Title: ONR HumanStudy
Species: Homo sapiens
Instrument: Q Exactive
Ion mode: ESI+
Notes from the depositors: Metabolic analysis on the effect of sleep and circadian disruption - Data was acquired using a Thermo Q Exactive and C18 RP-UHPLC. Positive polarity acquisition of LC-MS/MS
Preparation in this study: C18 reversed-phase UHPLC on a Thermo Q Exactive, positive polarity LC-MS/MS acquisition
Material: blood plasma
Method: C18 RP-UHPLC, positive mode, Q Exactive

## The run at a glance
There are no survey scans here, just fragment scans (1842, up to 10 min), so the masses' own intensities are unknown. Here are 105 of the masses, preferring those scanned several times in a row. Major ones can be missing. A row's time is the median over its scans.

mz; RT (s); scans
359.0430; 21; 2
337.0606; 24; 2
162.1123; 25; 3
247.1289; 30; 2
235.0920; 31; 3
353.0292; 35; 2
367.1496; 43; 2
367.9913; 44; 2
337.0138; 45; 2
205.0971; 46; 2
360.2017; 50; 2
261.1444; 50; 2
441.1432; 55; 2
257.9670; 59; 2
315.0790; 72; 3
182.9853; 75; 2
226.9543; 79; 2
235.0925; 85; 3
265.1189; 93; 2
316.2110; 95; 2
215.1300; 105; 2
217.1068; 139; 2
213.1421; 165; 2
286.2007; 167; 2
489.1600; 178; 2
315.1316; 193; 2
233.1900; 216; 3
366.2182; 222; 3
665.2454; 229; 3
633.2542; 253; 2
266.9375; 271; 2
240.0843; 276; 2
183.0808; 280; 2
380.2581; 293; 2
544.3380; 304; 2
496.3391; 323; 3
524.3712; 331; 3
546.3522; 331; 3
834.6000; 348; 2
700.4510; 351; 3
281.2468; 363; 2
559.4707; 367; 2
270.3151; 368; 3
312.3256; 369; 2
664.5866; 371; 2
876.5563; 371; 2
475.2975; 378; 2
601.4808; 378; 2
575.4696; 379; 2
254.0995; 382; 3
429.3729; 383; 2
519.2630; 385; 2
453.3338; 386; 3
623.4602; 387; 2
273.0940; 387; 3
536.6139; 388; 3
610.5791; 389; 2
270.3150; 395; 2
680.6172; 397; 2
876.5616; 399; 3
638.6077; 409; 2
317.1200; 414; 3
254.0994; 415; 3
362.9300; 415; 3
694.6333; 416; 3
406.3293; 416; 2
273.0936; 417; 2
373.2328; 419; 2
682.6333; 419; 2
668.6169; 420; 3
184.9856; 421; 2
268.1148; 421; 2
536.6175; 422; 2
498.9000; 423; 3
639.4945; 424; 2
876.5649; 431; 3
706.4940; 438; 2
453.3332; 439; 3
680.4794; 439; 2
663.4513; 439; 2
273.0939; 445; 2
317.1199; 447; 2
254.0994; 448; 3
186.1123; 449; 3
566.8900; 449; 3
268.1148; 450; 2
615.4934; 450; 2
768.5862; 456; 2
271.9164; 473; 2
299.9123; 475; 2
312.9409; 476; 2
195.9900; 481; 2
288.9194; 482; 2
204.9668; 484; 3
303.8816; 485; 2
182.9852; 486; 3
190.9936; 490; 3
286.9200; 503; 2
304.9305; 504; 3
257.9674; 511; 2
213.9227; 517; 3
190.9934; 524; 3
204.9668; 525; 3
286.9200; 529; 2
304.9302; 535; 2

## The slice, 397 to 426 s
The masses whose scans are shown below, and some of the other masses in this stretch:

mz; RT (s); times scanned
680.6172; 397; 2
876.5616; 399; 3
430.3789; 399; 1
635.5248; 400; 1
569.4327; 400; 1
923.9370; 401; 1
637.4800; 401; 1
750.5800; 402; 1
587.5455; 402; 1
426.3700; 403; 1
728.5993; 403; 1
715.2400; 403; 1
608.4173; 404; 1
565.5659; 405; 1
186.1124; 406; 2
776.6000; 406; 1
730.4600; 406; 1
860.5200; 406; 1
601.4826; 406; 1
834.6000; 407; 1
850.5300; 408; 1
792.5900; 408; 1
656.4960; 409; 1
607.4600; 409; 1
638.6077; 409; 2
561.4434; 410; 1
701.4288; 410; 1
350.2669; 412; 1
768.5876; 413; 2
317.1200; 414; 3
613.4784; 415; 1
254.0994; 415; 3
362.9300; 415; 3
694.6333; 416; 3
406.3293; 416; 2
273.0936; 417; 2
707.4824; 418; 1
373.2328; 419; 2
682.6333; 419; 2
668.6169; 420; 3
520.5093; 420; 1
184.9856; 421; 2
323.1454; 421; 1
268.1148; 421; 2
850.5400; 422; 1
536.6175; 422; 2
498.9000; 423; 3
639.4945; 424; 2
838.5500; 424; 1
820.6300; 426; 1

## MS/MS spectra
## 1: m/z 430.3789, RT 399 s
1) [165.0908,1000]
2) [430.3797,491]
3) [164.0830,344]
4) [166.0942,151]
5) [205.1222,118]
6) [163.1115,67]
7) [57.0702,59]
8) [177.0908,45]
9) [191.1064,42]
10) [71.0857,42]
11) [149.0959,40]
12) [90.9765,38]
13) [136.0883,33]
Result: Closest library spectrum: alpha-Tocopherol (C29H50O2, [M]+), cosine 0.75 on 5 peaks; too weak to name it. Low-mass fragments fit 57.0702 C4H9+.

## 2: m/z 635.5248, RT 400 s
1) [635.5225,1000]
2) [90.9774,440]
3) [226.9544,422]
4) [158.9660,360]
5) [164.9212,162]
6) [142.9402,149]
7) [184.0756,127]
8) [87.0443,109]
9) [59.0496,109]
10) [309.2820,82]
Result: Likely inorganic or metal-containing ion. Estimated probability 0.80.

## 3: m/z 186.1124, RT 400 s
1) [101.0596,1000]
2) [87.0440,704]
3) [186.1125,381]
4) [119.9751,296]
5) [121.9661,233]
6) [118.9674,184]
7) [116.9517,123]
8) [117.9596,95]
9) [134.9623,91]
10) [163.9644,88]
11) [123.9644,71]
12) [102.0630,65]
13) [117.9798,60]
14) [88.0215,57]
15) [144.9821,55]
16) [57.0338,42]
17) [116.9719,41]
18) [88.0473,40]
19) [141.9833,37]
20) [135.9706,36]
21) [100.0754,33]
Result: Tentative composition C9H16NO3+. Estimated probability 0.63.
Fragment ions: m/z 57.0338 C3H5O+; m/z 87.0440 C4H7O2+ (loss of C5H9NO); m/z 101.0596 C5H9O2+ (loss of C4H7NO); m/z 186.1125 C9H16NO3+ (precursor)

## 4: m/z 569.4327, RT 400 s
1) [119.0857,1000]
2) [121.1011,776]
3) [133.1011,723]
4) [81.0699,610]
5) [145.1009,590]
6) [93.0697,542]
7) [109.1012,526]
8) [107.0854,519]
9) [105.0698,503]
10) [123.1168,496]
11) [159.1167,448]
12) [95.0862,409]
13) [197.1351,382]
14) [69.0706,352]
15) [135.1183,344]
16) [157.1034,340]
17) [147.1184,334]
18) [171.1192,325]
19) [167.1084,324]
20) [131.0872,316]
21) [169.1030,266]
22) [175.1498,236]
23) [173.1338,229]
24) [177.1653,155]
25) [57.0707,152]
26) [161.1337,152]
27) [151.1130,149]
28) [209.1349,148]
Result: Low-mass fragments fit 159.1167 C12H15+, 145.1009 C11H13+, 133.1011 C10H13+, 123.1168 C9H15+, 121.1011 C9H13+, 119.0857 C9H11+, 109.1012 C8H13+, 107.0854 C8H11+, 105.0698 C8H9+, 95.0862 C7H11+, 93.0697 C7H9+, 81.0699 C6H9+, 69.0706 C5H9+, 57.0707 C4H9+.

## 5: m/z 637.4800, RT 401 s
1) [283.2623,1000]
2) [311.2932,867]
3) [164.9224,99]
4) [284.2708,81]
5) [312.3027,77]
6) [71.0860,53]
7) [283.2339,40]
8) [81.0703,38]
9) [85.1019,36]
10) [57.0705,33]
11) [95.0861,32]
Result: Likely formula C39H66O5 ([M+Na]+, ion C39H66NaO5+). Estimated probability 0.75.
Fragment ions: m/z 71.0860 C5H11+; m/z 283.2623 C18H35O2+; m/z 311.2932 C20H39O2+

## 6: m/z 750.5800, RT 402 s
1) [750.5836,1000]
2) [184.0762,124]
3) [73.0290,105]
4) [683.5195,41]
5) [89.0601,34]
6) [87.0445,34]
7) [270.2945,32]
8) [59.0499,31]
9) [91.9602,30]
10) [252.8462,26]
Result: Formula candidates: C51H76NO3+ 0.18. Low-mass fragments fit 89.0601 C4H9O2+, 87.0445 C4H7O2+, 73.0290 C3H5O2+, 59.0499 C3H7O+. Commonly read as 89.0601 (polyethylene glycol unit), though other structures fit.

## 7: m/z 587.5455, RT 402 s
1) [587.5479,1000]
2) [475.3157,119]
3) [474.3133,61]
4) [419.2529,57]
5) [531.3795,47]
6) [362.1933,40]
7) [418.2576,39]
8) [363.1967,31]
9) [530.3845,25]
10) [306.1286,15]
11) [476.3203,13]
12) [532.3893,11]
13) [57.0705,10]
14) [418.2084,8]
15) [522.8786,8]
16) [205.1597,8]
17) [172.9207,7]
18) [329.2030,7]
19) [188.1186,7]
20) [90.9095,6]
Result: Composition C36H72N2NaO2+; not identified further. This ion alone may not settle the call.

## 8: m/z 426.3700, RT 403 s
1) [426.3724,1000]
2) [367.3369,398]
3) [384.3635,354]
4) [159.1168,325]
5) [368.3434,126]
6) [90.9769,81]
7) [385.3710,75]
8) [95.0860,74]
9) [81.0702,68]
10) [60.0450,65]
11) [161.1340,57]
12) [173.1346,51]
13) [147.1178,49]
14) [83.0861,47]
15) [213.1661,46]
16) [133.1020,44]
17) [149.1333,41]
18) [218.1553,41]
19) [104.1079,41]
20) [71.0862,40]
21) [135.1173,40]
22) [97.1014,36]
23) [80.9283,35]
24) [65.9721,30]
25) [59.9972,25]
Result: Formula candidates: C29H48NO+ 0.23. Low-mass fragments fit 159.1168 C12H15+, 149.1333 C11H17+, 147.1178 C11H15+, 135.1173 C10H15+, 133.1020 C10H13+, 104.1079 C5H14NO+, 97.1014 C7H13+, 95.0860 C7H11+, 83.0861 C6H11+, 81.0702 C6H9+, 71.0862 C5H11+, 60.0450 C2H6NO+.

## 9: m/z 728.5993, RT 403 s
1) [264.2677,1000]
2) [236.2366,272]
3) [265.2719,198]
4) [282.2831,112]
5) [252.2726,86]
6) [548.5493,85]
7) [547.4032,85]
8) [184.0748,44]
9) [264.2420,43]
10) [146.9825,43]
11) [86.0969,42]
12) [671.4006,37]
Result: hexosylceramide; HexCer 18:1;O2/18:0; C42H81NO8; [M+H]+. Double-bond positions are not determined.
Fragment ions: m/z 236.2366 C16H30N+; m/z 264.2677 C18H34N+

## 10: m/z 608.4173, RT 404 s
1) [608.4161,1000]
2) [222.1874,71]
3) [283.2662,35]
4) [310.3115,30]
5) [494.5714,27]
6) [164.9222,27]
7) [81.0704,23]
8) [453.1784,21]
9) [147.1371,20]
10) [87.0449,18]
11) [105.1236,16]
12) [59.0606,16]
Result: Tentative composition C36H60NNaO3P+. This ion alone may not settle the call.

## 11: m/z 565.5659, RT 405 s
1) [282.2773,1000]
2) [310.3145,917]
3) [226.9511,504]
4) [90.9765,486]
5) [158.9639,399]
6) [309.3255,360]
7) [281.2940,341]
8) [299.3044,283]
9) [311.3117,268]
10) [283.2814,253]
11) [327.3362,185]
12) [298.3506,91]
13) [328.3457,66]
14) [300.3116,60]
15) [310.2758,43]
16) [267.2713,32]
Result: Tentative composition C36H73N2O2+. This spectrum alone may not be enough to confirm it. Some main peaks are unassigned, so the spectrum may be mixed.

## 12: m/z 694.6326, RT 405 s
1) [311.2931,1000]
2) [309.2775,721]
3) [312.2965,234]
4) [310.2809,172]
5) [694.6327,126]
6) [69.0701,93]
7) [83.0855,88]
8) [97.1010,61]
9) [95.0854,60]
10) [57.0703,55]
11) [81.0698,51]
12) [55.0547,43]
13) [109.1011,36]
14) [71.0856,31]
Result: Tentative composition C43H84NO5+. Estimated probability 0.59.
Fragment ions: m/z 55.0547 C4H7+; m/z 57.0703 C4H9+; m/z 69.0701 C5H9+; m/z 81.0698 C6H9+; m/z 83.0855 C6H11+; m/z 95.0854 C7H11+; m/z 97.1010 C7H13+; m/z 309.2775 C20H37O2+; m/z 311.2931 C20H39O2+; m/z 694.6327 C43H84NO5+ (precursor)
Possible structures for C43H84NO5 [M]+ (probability): CCCCCCCCC=CCCCCCCCC(=O)OCC[N+](C)(CCO)CCOC(=O)CCCCCCCCCCCCCCCCC 0.48; none of these 0.52

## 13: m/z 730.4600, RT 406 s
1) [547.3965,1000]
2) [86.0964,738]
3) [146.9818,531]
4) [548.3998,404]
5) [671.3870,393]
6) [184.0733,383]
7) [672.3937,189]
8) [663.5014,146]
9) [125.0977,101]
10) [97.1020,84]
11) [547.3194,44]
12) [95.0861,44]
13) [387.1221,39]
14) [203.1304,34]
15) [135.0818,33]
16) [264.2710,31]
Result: Tentatively the lipid PC 28:1;O2 (C36H70NO10P, [M+Na]+). Estimated probability 0.93.
Fragment ions: m/z 86.0964 C5H12N+; m/z 95.0861 C7H11+; m/z 97.1020 C7H13+; m/z 146.9818 C2H5NaO4P+; m/z 671.3870 C33H61NaO10P+ (loss of C3H9N)

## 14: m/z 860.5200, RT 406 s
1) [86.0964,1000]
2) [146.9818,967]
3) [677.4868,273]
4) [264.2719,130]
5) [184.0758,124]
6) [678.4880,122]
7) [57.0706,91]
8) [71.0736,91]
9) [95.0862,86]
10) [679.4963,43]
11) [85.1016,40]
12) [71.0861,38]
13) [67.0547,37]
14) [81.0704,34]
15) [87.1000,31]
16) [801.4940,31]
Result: Low-mass fragments fit 95.0862 C7H11+, 86.0964 C5H12N+, 57.0706 C4H9+.

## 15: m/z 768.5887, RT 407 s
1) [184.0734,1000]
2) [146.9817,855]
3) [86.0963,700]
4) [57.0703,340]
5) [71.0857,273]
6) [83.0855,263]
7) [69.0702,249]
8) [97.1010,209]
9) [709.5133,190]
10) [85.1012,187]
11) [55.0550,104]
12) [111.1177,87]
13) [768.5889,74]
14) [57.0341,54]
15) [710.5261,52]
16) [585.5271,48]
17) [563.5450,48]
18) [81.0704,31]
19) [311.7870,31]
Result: Tentative composition C42H84NNaO7P+. Estimated probability 0.85. Class: Glycerophospholipids.
Fragment ions: m/z 55.0550 C4H7+; m/z 57.0341 C3H5O+; m/z 57.0703 C4H9+; m/z 69.0702 C5H9+; m/z 71.0857 C5H11+; m/z 83.0855 C6H11+; m/z 85.1012 C6H13+; m/z 86.0963 C5H12N+; m/z 97.1010 C7H13+; m/z 111.1177 C8H15+; m/z 146.9817 C2H5NaO4P+; m/z 585.5271 C39H69O3+; m/z 709.5133 C39H75NaO7P+ (loss of C3H9N); m/z 768.5889 C42H84NNaO7P+ (precursor)

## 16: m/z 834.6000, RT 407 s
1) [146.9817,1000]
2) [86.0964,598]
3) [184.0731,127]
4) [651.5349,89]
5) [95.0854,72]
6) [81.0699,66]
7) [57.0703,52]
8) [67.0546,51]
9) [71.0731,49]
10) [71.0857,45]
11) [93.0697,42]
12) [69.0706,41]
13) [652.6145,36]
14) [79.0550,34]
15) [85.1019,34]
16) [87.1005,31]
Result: Likely formula C46H86NO8P ([M+Na]+, ion C46H86NNaO8P+). Estimated probability 0.82. Class: Glycerophospholipids.
Fragment ions: m/z 57.0703 C4H9+; m/z 67.0546 C5H7+; m/z 69.0706 C5H9+; m/z 71.0857 C5H11+; m/z 81.0699 C6H9+; m/z 86.0964 C5H12N+; m/z 93.0697 C7H9+; m/z 95.0854 C7H11+; m/z 146.9817 C2H5NaO4P+

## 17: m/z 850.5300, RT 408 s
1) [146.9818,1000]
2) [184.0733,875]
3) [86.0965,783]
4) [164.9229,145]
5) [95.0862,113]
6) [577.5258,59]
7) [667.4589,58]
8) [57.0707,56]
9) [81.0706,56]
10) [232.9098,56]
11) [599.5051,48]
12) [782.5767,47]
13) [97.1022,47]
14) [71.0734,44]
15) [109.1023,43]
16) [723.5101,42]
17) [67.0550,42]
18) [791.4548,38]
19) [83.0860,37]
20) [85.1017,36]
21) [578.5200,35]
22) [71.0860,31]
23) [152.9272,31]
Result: Low-mass fragments fit 95.0862 C7H11+, 86.0965 C5H12N+, 81.0706 C6H9+, 57.0707 C4H9+.

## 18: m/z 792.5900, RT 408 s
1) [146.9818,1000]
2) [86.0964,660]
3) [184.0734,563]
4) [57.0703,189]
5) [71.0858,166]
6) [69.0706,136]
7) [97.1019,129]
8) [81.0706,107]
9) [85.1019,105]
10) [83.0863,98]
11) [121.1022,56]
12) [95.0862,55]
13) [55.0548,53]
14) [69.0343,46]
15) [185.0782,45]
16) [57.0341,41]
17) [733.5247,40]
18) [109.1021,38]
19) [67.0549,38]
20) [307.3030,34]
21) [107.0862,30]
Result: Composition C46H83NO7P+; not identified further. Estimated probability 0.91. Class: Glycerophospholipids.
Fragment ions: m/z 55.0548 C4H7+; m/z 57.0341 C3H5O+; m/z 57.0703 C4H9+; m/z 69.0343 C4H5O+; m/z 69.0706 C5H9+; m/z 71.0858 C5H11+; m/z 81.0706 C6H9+; m/z 83.0863 C6H11+; m/z 85.1019 C6H13+; m/z 86.0964 C5H12N+; m/z 95.0862 C7H11+; m/z 97.1019 C7H13+; m/z 184.0734 C5H15NO4P+

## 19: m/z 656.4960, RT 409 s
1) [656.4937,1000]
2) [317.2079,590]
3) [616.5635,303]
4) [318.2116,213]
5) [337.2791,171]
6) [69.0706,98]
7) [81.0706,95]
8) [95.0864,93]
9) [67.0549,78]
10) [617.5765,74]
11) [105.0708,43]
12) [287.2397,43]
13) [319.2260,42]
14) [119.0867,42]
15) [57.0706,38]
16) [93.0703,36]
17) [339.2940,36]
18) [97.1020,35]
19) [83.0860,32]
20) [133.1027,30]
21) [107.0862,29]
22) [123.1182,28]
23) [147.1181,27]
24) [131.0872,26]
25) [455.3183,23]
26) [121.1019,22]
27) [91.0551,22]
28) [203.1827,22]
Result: Low-mass fragments fit 105.0708 C8H9+, 97.1020 C7H13+, 95.0864 C7H11+, 93.0703 C7H9+, 83.0860 C6H11+, 81.0706 C6H9+, 69.0706 C5H9+, 67.0549 C5H7+, 57.0706 C4H9+.

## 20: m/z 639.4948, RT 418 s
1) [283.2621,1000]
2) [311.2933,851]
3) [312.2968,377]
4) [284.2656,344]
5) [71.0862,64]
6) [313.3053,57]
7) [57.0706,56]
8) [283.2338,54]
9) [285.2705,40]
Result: Low-mass fragments fit 71.0862 C5H11+, 57.0706 C4H9+.

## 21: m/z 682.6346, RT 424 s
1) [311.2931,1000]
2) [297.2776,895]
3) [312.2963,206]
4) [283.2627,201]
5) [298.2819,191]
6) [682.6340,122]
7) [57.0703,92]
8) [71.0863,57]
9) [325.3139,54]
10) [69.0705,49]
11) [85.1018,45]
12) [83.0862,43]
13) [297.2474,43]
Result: Tentative composition C42H84NO5+. Estimated probability 0.64.
Fragment ions: m/z 57.0703 C4H9+; m/z 69.0705 C5H9+; m/z 71.0863 C5H11+; m/z 83.0862 C6H11+; m/z 85.1018 C6H13+; m/z 283.2627 C18H35O2+; m/z 297.2776 C19H37O2+; m/z 311.2931 C20H39O2+; m/z 682.6340 C42H84NO5+ (precursor)

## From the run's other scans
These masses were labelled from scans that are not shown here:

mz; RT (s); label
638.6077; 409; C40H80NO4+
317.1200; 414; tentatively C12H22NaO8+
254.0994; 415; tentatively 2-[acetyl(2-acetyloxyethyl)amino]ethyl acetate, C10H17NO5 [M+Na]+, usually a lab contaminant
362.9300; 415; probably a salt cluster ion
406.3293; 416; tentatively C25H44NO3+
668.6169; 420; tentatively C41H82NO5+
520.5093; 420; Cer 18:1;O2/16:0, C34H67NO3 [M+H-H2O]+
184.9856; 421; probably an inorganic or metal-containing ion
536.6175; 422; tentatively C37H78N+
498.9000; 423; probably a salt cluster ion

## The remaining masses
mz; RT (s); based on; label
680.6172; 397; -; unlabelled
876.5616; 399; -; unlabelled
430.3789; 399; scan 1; unlabelled
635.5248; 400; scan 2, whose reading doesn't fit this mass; unlabelled
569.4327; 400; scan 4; unlabelled
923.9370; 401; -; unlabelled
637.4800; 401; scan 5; probably C39H66O5 [M+Na]+
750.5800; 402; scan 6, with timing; probably [M+Na]+ of the molecule that gives 728.5993 (HexCer 18:1;O2/18:0)
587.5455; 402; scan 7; probably C36H72N2NaO2+
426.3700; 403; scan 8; unlabelled
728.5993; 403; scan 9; HexCer 18:1;O2/18:0, C42H81NO8 [M+H]+
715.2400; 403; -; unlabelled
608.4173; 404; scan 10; tentatively C36H60NNaO3P+
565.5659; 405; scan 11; tentatively C36H73N2O2+ (the spectrum may be mixed)
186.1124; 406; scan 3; tentatively C9H16NO3+
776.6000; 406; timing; probably [M+H-2H2O]+ of the molecule that gives 834.6000 (C46H86NO8P)
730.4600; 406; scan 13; tentatively PC 28:1;O2, C36H70NO10P [M+Na]+
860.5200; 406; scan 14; unlabelled
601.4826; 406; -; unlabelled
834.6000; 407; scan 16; probably C46H86NO8P [M+Na]+
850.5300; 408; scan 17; unlabelled
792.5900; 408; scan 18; C46H83NO7P+
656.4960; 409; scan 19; unlabelled
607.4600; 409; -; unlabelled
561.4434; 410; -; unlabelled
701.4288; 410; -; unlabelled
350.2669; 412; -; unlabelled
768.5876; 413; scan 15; tentatively C42H84NNaO7P+
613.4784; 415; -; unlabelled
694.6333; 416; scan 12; tentatively C43H84NO5+
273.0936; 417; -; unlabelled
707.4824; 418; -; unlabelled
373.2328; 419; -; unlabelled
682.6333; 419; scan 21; tentatively C42H84NO5+
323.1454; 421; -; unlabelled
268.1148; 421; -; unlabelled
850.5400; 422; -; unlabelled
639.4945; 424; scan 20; unlabelled
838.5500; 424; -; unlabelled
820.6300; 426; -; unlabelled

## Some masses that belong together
- At 403 s, 2 masses probably come from one molecule, HexCer 18:1;O2/18:0 (C42H81NO8): 728.5993 [M+H]+ and 750.5800 [M+Na]+.
- At 407 s, 2 masses probably come from one molecule, C46H86NO8P: 834.6000 [M+Na]+ and 776.6000 [M+H-2H2O]+.